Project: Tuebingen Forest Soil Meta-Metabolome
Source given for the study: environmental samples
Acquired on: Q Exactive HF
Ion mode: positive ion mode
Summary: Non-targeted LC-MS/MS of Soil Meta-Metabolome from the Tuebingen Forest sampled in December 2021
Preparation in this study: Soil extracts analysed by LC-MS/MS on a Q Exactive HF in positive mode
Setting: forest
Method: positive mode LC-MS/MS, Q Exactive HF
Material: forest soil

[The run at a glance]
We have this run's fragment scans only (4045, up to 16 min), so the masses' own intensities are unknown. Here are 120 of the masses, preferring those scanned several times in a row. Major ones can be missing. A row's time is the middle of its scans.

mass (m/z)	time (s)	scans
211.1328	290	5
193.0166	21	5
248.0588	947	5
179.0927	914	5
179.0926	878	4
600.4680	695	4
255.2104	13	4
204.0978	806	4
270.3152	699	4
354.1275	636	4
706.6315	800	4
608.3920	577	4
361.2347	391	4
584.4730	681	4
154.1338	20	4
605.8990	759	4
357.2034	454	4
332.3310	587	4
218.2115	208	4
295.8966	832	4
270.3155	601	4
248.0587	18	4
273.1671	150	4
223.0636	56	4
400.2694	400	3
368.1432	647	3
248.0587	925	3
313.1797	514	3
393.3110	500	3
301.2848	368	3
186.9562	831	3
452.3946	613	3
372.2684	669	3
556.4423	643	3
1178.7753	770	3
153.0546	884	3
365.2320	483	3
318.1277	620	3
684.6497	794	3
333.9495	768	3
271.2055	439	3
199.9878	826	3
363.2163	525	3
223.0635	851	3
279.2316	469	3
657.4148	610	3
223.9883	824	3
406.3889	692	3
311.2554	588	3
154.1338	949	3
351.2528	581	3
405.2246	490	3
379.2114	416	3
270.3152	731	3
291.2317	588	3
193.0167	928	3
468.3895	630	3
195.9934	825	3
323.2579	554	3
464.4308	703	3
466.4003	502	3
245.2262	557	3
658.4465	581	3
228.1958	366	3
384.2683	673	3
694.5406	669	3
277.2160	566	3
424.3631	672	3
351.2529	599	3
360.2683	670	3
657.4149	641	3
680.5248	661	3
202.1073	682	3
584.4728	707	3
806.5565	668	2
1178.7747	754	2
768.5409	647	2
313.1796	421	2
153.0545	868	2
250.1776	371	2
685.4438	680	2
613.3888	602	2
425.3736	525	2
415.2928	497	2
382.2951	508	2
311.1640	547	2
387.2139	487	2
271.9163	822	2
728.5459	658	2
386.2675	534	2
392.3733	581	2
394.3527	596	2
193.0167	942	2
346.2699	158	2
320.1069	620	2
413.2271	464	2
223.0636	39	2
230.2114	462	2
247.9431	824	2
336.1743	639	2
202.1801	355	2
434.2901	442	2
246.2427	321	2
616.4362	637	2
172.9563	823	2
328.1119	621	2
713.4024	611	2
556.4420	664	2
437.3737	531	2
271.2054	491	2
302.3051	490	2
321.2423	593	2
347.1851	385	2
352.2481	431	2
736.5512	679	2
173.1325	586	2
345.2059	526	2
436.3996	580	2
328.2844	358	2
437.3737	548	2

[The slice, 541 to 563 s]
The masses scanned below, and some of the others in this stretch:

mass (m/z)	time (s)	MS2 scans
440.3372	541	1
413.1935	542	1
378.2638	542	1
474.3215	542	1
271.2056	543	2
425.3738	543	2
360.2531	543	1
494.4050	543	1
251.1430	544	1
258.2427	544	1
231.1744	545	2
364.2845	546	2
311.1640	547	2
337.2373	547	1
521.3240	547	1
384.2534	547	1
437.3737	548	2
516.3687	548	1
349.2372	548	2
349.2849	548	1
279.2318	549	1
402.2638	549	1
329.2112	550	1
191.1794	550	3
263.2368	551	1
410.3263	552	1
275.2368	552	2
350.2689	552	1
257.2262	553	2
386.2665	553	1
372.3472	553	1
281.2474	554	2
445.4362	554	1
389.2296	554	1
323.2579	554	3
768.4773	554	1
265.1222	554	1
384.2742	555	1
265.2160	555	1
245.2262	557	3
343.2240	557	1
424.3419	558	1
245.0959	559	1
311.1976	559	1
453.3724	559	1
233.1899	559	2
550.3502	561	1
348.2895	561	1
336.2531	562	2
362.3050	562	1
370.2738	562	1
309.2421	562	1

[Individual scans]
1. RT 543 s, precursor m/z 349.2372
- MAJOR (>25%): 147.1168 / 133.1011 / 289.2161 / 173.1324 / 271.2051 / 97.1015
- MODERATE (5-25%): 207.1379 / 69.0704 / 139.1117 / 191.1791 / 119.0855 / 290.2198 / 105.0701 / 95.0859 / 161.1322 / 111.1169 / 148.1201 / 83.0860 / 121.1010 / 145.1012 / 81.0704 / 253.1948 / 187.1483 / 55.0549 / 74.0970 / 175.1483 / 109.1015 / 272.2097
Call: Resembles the [M+H-H2O]+ spectrum of 5-(4-acetyloxy-3-hydroxy-2,5,5,8a-tetramethyl-3,4,4a,6,7,8-hexahydronaphthalen-1-yl)-3-methylpentanoic acid (CC(=O)OC1C(O)C(C)=C(CCC(C)CC(=O)O)C2(C)CCCC(C)(C)C12, m/z 363.2530); the precursor differs by -CH2. That gives C21H33O4+. The link is tentative.
Peaks:
69.0704 C5H9+
81.0704 C6H9+
83.0860 C6H11+
95.0859 C7H11+
97.1015 C7H13+
105.0701 C8H9+
109.1015 C8H13+
119.0855 C9H11+
139.1117 C9H15O+
145.1012 C11H13+
147.1168 C11H15+
161.1322 C12H17+
173.1324 C13H17+
175.1483 C13H19+
187.1483 C14H19+
271.2051 C19H27O+
289.2161 C19H29O2+

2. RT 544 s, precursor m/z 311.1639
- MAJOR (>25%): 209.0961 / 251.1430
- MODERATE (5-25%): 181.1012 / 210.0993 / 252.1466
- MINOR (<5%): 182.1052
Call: Composition C20H23O3+; not identified further.
Peaks:
181.1012 C14H13+
209.0961 C15H13O+
251.1430 C18H19O+

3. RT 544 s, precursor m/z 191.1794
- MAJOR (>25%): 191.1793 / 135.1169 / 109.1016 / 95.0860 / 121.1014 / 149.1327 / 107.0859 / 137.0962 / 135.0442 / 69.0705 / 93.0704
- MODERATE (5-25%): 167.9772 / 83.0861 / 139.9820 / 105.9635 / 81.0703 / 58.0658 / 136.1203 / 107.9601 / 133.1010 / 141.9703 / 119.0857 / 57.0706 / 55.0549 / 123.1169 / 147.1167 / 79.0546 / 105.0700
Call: Composition C14H23+; not identified further.
Peaks:
55.0549 C4H7+
57.0706 C4H9+
69.0705 C5H9+
79.0546 C6H7+
81.0703 C6H9+
83.0861 C6H11+
93.0704 C7H9+
95.0860 C7H11+
105.0700 C8H9+
107.0859 C8H11+
109.1016 C8H13+
119.0857 C9H11+
123.1169 C9H15+
135.1169 C10H15+
147.1167 C11H15+
149.1327 C11H17+
191.1793 precursor

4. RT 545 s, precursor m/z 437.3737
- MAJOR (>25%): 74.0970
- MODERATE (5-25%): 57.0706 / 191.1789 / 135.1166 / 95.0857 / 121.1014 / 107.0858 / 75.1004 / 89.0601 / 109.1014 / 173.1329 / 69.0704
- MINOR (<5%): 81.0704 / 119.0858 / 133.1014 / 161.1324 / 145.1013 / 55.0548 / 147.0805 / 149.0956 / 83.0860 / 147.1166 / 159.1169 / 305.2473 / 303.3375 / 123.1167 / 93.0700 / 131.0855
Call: Composition C26H49N2O3+; not identified further. Another ion of the same compound would help confirm this.
Peaks:
57.0706 C4H9+
69.0704 C5H9+
74.0970 C4H12N+
81.0704 C6H9+
95.0857 C7H11+
107.0858 C8H11+
109.1014 C8H13+
119.0858 C9H11+
135.1166 C10H15+
173.1329 C13H17+
191.1789 C14H23+

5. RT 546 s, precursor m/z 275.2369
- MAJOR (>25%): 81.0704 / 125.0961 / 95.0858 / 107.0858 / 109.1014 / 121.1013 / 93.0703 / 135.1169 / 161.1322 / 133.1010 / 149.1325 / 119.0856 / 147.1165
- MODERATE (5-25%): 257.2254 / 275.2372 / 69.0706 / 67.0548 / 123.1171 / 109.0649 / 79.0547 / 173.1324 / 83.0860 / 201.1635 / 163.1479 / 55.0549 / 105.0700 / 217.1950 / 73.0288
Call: Composition C19H31O+; not identified further.
Peaks:
55.0549 C4H7+
67.0548 C5H7+
69.0706 C5H9+
79.0547 C6H7+
81.0704 C6H9+
83.0860 C6H11+
93.0703 C7H9+
95.0858 C7H11+
105.0700 C8H9+
107.0858 C8H11+
109.0649 C7H9O+
109.1014 C8H13+
119.0856 C9H11+
123.1171 C9H15+
125.0961 C8H13O+
135.1169 C10H15+
147.1165 C11H15+
149.1325 C11H17+
161.1322 C12H17+
163.1479 C12H19+
173.1324 C13H17+
201.1635 C15H21+
217.1950 C16H25+
275.2372 precursor

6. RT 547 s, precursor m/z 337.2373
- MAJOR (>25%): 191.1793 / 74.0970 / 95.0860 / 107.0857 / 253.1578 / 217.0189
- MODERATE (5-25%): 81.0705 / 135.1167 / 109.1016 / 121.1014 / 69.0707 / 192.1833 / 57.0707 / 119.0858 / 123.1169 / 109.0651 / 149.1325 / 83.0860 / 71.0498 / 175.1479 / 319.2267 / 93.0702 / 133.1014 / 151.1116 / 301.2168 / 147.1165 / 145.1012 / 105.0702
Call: C20H33O4+; most likely C20H32O4 as [M+H]+. No structure assigned.
Peaks:
57.0707 C4H9+
69.0707 C5H9+
71.0498 C4H7O+
81.0705 C6H9+
83.0860 C6H11+
93.0702 C7H9+
95.0860 C7H11+
105.0702 C8H9+
107.0857 C8H11+
109.0651 C7H9O+
109.1016 C8H13+
119.0858 C9H11+
123.1169 C9H15+
135.1167 C10H15+
145.1012 C11H13+
147.1165 C11H15+
149.1325 C11H17+
151.1116 C10H15O+
175.1479 C13H19+
191.1793 C14H23+
301.2168 C20H29O2+
319.2267 C20H31O3+

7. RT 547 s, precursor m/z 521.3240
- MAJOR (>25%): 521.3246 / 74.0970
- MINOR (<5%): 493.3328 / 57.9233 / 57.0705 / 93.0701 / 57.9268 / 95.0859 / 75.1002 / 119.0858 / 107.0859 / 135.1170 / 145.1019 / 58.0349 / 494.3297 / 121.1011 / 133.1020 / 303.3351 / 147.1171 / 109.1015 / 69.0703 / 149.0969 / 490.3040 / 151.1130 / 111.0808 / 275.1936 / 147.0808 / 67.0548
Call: Tentative composition C31H46NaO5+. Another ion of the same compound would help confirm this.

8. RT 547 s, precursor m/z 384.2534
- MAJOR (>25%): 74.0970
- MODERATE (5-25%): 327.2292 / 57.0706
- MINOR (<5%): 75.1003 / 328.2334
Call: Tentative composition C24H34NO3+. A better scan would help confirm this.
Peaks:
57.0706 C4H9+
74.0970 C4H12N+

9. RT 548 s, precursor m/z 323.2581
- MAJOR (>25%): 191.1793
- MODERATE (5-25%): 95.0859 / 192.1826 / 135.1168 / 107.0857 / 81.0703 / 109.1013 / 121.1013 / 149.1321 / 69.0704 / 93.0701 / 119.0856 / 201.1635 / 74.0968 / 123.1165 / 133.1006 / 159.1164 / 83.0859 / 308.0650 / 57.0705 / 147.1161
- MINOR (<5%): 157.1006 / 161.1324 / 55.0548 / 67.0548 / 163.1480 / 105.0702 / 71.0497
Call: C20H35O3+; most likely C20H34O3 as [M+H]+. No structure assigned.
Peaks:
55.0548 C4H7+
57.0705 C4H9+
67.0548 C5H7+
69.0704 C5H9+
71.0497 C4H7O+
81.0703 C6H9+
83.0859 C6H11+
93.0701 C7H9+
95.0859 C7H11+
105.0702 C8H9+
107.0857 C8H11+
109.1013 C8H13+
119.0856 C9H11+
123.1165 C9H15+
135.1168 C10H15+
147.1161 C11H15+
149.1321 C11H17+
157.1006 C12H13+
159.1164 C12H15+
161.1324 C12H17+
163.1480 C12H19+
191.1793 C14H23+

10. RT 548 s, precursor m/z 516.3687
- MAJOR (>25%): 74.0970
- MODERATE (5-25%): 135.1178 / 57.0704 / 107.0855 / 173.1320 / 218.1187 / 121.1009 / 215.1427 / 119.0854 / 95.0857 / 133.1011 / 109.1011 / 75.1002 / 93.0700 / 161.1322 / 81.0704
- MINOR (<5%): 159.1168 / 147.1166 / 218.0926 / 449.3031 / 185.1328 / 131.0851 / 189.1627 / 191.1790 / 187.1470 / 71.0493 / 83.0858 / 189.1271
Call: Composition C31H50NO5+; not identified further.
Peaks:
57.0704 C4H9+
81.0704 C6H9+
93.0700 C7H9+
95.0857 C7H11+
107.0855 C8H11+
109.1011 C8H13+
119.0854 C9H11+
131.0851 C10H11+
135.1178 C10H15+
147.1166 C11H15+
159.1168 C12H15+
161.1322 C12H17+
173.1320 C13H17+
185.1328 C14H17+
215.1427 C15H19O+
218.1187 C13H16NO2+

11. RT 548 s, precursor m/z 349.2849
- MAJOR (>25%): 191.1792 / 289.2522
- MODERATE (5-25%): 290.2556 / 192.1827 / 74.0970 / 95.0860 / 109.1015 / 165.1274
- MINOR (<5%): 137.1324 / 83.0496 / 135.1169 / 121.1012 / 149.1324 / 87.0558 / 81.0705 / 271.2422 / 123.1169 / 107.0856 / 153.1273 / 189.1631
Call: Tentative composition C21H37N2O2+.
Peaks:
74.0970 C4H12N+
83.0496 C5H7O+
95.0860 C7H11+
109.1015 C8H13+
135.1169 C10H15+
137.1324 C10H17+
165.1274 C11H17O+
191.1792 C14H23+
289.2522 C20H33O+

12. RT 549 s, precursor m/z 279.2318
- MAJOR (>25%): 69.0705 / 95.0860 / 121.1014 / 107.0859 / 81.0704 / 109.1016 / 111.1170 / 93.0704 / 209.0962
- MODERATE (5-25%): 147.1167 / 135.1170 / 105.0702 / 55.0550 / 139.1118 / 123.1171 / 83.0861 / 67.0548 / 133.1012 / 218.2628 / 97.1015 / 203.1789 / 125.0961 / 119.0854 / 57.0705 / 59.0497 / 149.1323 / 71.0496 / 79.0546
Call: Composition C18H31O2+; not identified further. Class: Fatty Acyls.
Peaks:
55.0550 C4H7+
57.0705 C4H9+
59.0497 C3H7O+
67.0548 C5H7+
69.0705 C5H9+
71.0496 C4H7O+
79.0546 C6H7+
81.0704 C6H9+
83.0861 C6H11+
93.0704 C7H9+
95.0860 C7H11+
97.1015 C7H13+
105.0702 C8H9+
107.0859 C8H11+
109.1016 C8H13+
111.1170 C8H15+
119.0854 C9H11+
123.1171 C9H15+
125.0961 C8H13O+
135.1170 C10H15+
139.1118 C9H15O+
147.1167 C11H15+
149.1323 C11H17+
203.1789 C15H23+

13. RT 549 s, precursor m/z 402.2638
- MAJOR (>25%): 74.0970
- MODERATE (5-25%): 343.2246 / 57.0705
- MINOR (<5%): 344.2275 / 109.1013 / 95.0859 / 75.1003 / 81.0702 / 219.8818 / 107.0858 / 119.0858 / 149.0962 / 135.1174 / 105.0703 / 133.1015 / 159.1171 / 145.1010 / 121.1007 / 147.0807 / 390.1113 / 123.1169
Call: Tentative composition C24H36NO4+. Another ion of the same compound would help confirm this.
Peaks:
57.0705 C4H9+
74.0970 C4H12N+
95.0859 C7H11+
109.1013 C8H13+

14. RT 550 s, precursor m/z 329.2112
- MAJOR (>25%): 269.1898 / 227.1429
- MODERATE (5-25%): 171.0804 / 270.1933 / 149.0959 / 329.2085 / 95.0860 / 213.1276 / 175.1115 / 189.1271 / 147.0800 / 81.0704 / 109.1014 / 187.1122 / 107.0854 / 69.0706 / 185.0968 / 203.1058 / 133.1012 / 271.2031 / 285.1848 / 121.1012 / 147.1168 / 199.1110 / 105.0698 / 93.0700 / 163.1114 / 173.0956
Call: Composition C21H29O3+; not identified further.
Peaks:
69.0706 C5H9+
81.0704 C6H9+
93.0700 C7H9+
95.0860 C7H11+
105.0698 C8H9+
107.0854 C8H11+
109.1014 C8H13+
147.0800 C10H11O+
147.1168 C11H15+
149.0959 C10H13O+
163.1114 C11H15O+
171.0804 C12H11O+
173.0956 C12H13O+
175.1115 C12H15O+
185.0968 C13H13O+
187.1122 C13H15O+
189.1271 C13H17O+
213.1276 C15H17O+
227.1429 C16H19O+
269.1898 C19H25O+
285.1848 C19H25O2+
329.2085 precursor

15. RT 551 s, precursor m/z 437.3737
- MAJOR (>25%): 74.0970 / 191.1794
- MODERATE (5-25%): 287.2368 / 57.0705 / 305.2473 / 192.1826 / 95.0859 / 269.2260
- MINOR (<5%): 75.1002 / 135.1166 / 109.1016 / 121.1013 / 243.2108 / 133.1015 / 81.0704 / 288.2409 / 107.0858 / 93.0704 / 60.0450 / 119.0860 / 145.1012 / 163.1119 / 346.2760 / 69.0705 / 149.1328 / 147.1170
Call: Composition C26H49N2O3+; not identified further. Another ion of the same compound would help confirm this.
Peaks:
57.0705 C4H9+
74.0970 C4H12N+
95.0859 C7H11+
109.1016 C8H13+
135.1166 C10H15+
191.1794 C14H23+
305.2473 C20H33O2+

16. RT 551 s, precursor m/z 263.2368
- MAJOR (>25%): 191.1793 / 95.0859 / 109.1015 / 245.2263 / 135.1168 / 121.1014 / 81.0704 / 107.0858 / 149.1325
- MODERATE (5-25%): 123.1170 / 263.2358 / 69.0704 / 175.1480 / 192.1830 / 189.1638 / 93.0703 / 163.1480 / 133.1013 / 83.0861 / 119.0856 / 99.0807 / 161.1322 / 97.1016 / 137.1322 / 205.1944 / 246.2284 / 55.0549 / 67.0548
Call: Composition C18H31O+; not identified further.
Peaks:
55.0549 C4H7+
67.0548 C5H7+
69.0704 C5H9+
81.0704 C6H9+
83.0861 C6H11+
93.0703 C7H9+
95.0859 C7H11+
97.1016 C7H13+
99.0807 C6H11O+
107.0858 C8H11+
109.1015 C8H13+
119.0856 C9H11+
123.1170 C9H15+
135.1168 C10H15+
137.1322 C10H17+
149.1325 C11H17+
161.1322 C12H17+
163.1480 C12H19+
175.1480 C13H19+
189.1638 C14H21+
191.1793 C14H23+
205.1944 C15H25+
245.2263 C18H29+
263.2358 precursor

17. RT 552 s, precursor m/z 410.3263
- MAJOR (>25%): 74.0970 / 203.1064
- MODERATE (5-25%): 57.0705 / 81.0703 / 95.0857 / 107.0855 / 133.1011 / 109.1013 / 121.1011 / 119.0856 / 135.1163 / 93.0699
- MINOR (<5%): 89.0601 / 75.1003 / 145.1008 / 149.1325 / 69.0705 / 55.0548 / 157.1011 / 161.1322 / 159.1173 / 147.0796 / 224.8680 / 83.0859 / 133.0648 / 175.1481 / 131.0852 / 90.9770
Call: Composition C24H44NO4+; not identified further.
Peaks:
57.0705 C4H9+
81.0703 C6H9+
93.0699 C7H9+
95.0857 C7H11+
107.0855 C8H11+
109.1013 C8H13+
119.0856 C9H11+
135.1163 C10H15+
203.1064 C13H15O2+

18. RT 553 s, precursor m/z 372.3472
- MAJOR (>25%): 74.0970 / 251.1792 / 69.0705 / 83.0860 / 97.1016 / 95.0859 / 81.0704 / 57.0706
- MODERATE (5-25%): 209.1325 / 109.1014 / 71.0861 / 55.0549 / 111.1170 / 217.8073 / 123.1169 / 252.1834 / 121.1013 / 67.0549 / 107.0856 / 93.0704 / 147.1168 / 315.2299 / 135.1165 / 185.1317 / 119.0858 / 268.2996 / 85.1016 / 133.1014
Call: Composition C22H46NO3+; not identified further.
Peaks:
55.0549 C4H7+
57.0706 C4H9+
67.0549 C5H7+
69.0705 C5H9+
71.0861 C5H11+
81.0704 C6H9+
83.0860 C6H11+
85.1016 C6H13+
93.0704 C7H9+
95.0859 C7H11+
97.1016 C7H13+
107.0856 C8H11+
109.1014 C8H13+
111.1170 C8H15+
119.0858 C9H11+
123.1169 C9H15+
135.1165 C10H15+
147.1168 C11H15+
268.2996 C18H38N+

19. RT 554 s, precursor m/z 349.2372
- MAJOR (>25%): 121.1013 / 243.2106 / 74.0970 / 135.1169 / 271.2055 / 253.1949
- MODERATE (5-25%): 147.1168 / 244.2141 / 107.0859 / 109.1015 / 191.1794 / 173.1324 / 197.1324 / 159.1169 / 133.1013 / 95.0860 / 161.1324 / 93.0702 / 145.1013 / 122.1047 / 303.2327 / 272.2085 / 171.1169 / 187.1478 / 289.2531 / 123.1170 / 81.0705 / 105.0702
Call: Composition C21H33O4+; not identified further.
Peaks:
81.0705 C6H9+
93.0702 C7H9+
95.0860 C7H11+
105.0702 C8H9+
107.0859 C8H11+
109.1015 C8H13+
123.1170 C9H15+
135.1169 C10H15+
145.1013 C11H13+
147.1168 C11H15+
159.1169 C12H15+
161.1324 C12H17+
171.1169 C13H15+
173.1324 C13H17+
187.1478 C14H19+
191.1794 C14H23+
243.2106 C18H27+
253.1949 C19H25+
271.2055 C19H27O+
303.2327 C20H31O2+

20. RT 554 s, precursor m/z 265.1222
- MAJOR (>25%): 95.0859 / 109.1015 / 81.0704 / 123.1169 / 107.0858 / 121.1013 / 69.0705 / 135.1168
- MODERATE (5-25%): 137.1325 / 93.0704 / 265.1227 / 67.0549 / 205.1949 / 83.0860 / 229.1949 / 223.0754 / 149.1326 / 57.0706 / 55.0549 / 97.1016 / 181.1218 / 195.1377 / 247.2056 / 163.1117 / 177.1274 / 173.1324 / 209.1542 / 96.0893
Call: Tentative composition C18H17O2+.
Peaks:
55.0549 C4H7+
57.0706 C4H9+
67.0549 C5H7+
69.0705 C5H9+
81.0704 C6H9+
83.0860 C6H11+
93.0704 C7H9+
95.0859 C7H11+
107.0858 C8H11+
223.0754 C15H11O2+
265.1227 precursor

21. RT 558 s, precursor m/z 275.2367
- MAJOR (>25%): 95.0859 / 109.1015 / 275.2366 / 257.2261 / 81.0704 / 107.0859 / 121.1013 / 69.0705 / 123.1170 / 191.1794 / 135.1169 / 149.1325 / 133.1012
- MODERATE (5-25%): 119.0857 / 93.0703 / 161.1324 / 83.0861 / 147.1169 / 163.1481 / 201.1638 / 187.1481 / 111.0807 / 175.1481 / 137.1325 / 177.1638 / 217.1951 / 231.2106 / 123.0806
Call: Composition C19H31O+; not identified further.
Peaks:
69.0705 C5H9+
81.0704 C6H9+
83.0861 C6H11+
93.0703 C7H9+
95.0859 C7H11+
107.0859 C8H11+
109.1015 C8H13+
111.0807 C7H11O+
119.0857 C9H11+
123.0806 C8H11O+
123.1170 C9H15+
135.1169 C10H15+
137.1325 C10H17+
147.1169 C11H15+
149.1325 C11H17+
161.1324 C12H17+
163.1481 C12H19+
175.1481 C13H19+
177.1638 C13H21+
187.1481 C14H19+
191.1794 C14H23+
201.1638 C15H21+
217.1951 C16H25+
231.2106 C17H27+
257.2261 C19H29+
275.2366 precursor

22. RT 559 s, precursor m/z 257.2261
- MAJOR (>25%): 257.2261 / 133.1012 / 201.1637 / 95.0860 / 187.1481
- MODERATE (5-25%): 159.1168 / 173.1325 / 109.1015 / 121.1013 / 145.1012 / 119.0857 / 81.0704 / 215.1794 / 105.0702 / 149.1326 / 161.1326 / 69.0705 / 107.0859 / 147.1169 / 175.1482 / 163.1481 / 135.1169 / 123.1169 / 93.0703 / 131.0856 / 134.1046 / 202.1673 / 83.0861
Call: Composition C19H29+; not identified further.
Peaks:
69.0705 C5H9+
81.0704 C6H9+
83.0861 C6H11+
93.0703 C7H9+
95.0860 C7H11+
105.0702 C8H9+
107.0859 C8H11+
109.1015 C8H13+
119.0857 C9H11+
123.1169 C9H15+
131.0856 C10H11+
135.1169 C10H15+
145.1012 C11H13+
147.1169 C11H15+
149.1326 C11H17+
159.1168 C12H15+
161.1326 C12H17+
163.1481 C12H19+
173.1325 C13H17+
175.1482 C13H19+
187.1481 C14H19+
201.1637 C15H21+
215.1794 C16H23+
257.2261 precursor

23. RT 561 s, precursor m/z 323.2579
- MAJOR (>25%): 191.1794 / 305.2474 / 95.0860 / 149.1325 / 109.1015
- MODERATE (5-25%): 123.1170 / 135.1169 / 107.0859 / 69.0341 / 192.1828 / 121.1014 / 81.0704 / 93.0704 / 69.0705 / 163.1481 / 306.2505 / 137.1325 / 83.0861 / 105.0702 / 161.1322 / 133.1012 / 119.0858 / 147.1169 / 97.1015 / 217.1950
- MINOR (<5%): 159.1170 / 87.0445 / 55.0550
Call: C20H35O3+; most likely C20H34O3 as [M+H]+. No structure assigned.
Peaks:
55.0550 C4H7+
69.0341 C4H5O+
69.0705 C5H9+
81.0704 C6H9+
83.0861 C6H11+
87.0445 C4H7O2+
93.0704 C7H9+
95.0860 C7H11+
97.1015 C7H13+
105.0702 C8H9+
107.0859 C8H11+
109.1015 C8H13+
119.0858 C9H11+
123.1170 C9H15+
135.1169 C10H15+
137.1325 C10H17+
147.1169 C11H15+
149.1325 C11H17+
159.1170 C12H15+
161.1322 C12H17+
163.1481 C12H19+
191.1794 C14H23+
217.1950 C16H25+
305.2474 C20H33O2+

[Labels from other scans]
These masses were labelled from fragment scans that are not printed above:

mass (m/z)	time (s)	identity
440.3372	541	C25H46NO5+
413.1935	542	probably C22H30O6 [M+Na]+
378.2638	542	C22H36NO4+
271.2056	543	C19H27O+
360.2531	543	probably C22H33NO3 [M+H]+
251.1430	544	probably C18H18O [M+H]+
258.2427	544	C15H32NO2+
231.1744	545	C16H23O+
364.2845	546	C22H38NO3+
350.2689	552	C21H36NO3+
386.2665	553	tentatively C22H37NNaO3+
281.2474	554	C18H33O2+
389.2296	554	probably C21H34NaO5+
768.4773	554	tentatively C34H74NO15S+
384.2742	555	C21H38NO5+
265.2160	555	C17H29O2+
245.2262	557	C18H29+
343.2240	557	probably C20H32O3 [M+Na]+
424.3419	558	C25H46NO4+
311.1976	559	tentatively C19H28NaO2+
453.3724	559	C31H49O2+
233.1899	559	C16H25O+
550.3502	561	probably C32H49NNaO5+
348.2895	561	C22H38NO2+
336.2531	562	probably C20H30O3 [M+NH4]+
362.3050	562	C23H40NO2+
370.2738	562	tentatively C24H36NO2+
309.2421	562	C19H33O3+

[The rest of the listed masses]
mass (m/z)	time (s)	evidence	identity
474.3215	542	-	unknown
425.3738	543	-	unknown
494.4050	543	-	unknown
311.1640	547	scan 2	C20H23O3+
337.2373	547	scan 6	probably C20H32O4 [M+H]+
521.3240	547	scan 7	tentatively C31H46NaO5+
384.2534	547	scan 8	tentatively C24H34NO3+
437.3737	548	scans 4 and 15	probably C26H49N2O3+
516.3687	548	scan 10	C31H50NO5+
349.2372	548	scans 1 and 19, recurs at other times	C21H33O4+ (perhaps background, or a peak's tail)
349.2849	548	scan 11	tentatively C21H37N2O2+
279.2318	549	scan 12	C18H31O2+
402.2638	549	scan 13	tentatively C24H36NO4+
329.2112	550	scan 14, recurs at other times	C21H29O3+ (perhaps background, or a peak's tail)
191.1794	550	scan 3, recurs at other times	C14H23+ (perhaps background, or a peak's tail)
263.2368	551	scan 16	C18H31O+
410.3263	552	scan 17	C24H44NO4+
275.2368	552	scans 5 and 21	C19H31O+
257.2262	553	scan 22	C19H29+
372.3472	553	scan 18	C22H46NO3+
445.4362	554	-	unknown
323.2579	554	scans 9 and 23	probably C20H34O3 [M+H]+
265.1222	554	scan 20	tentatively C18H17O2+
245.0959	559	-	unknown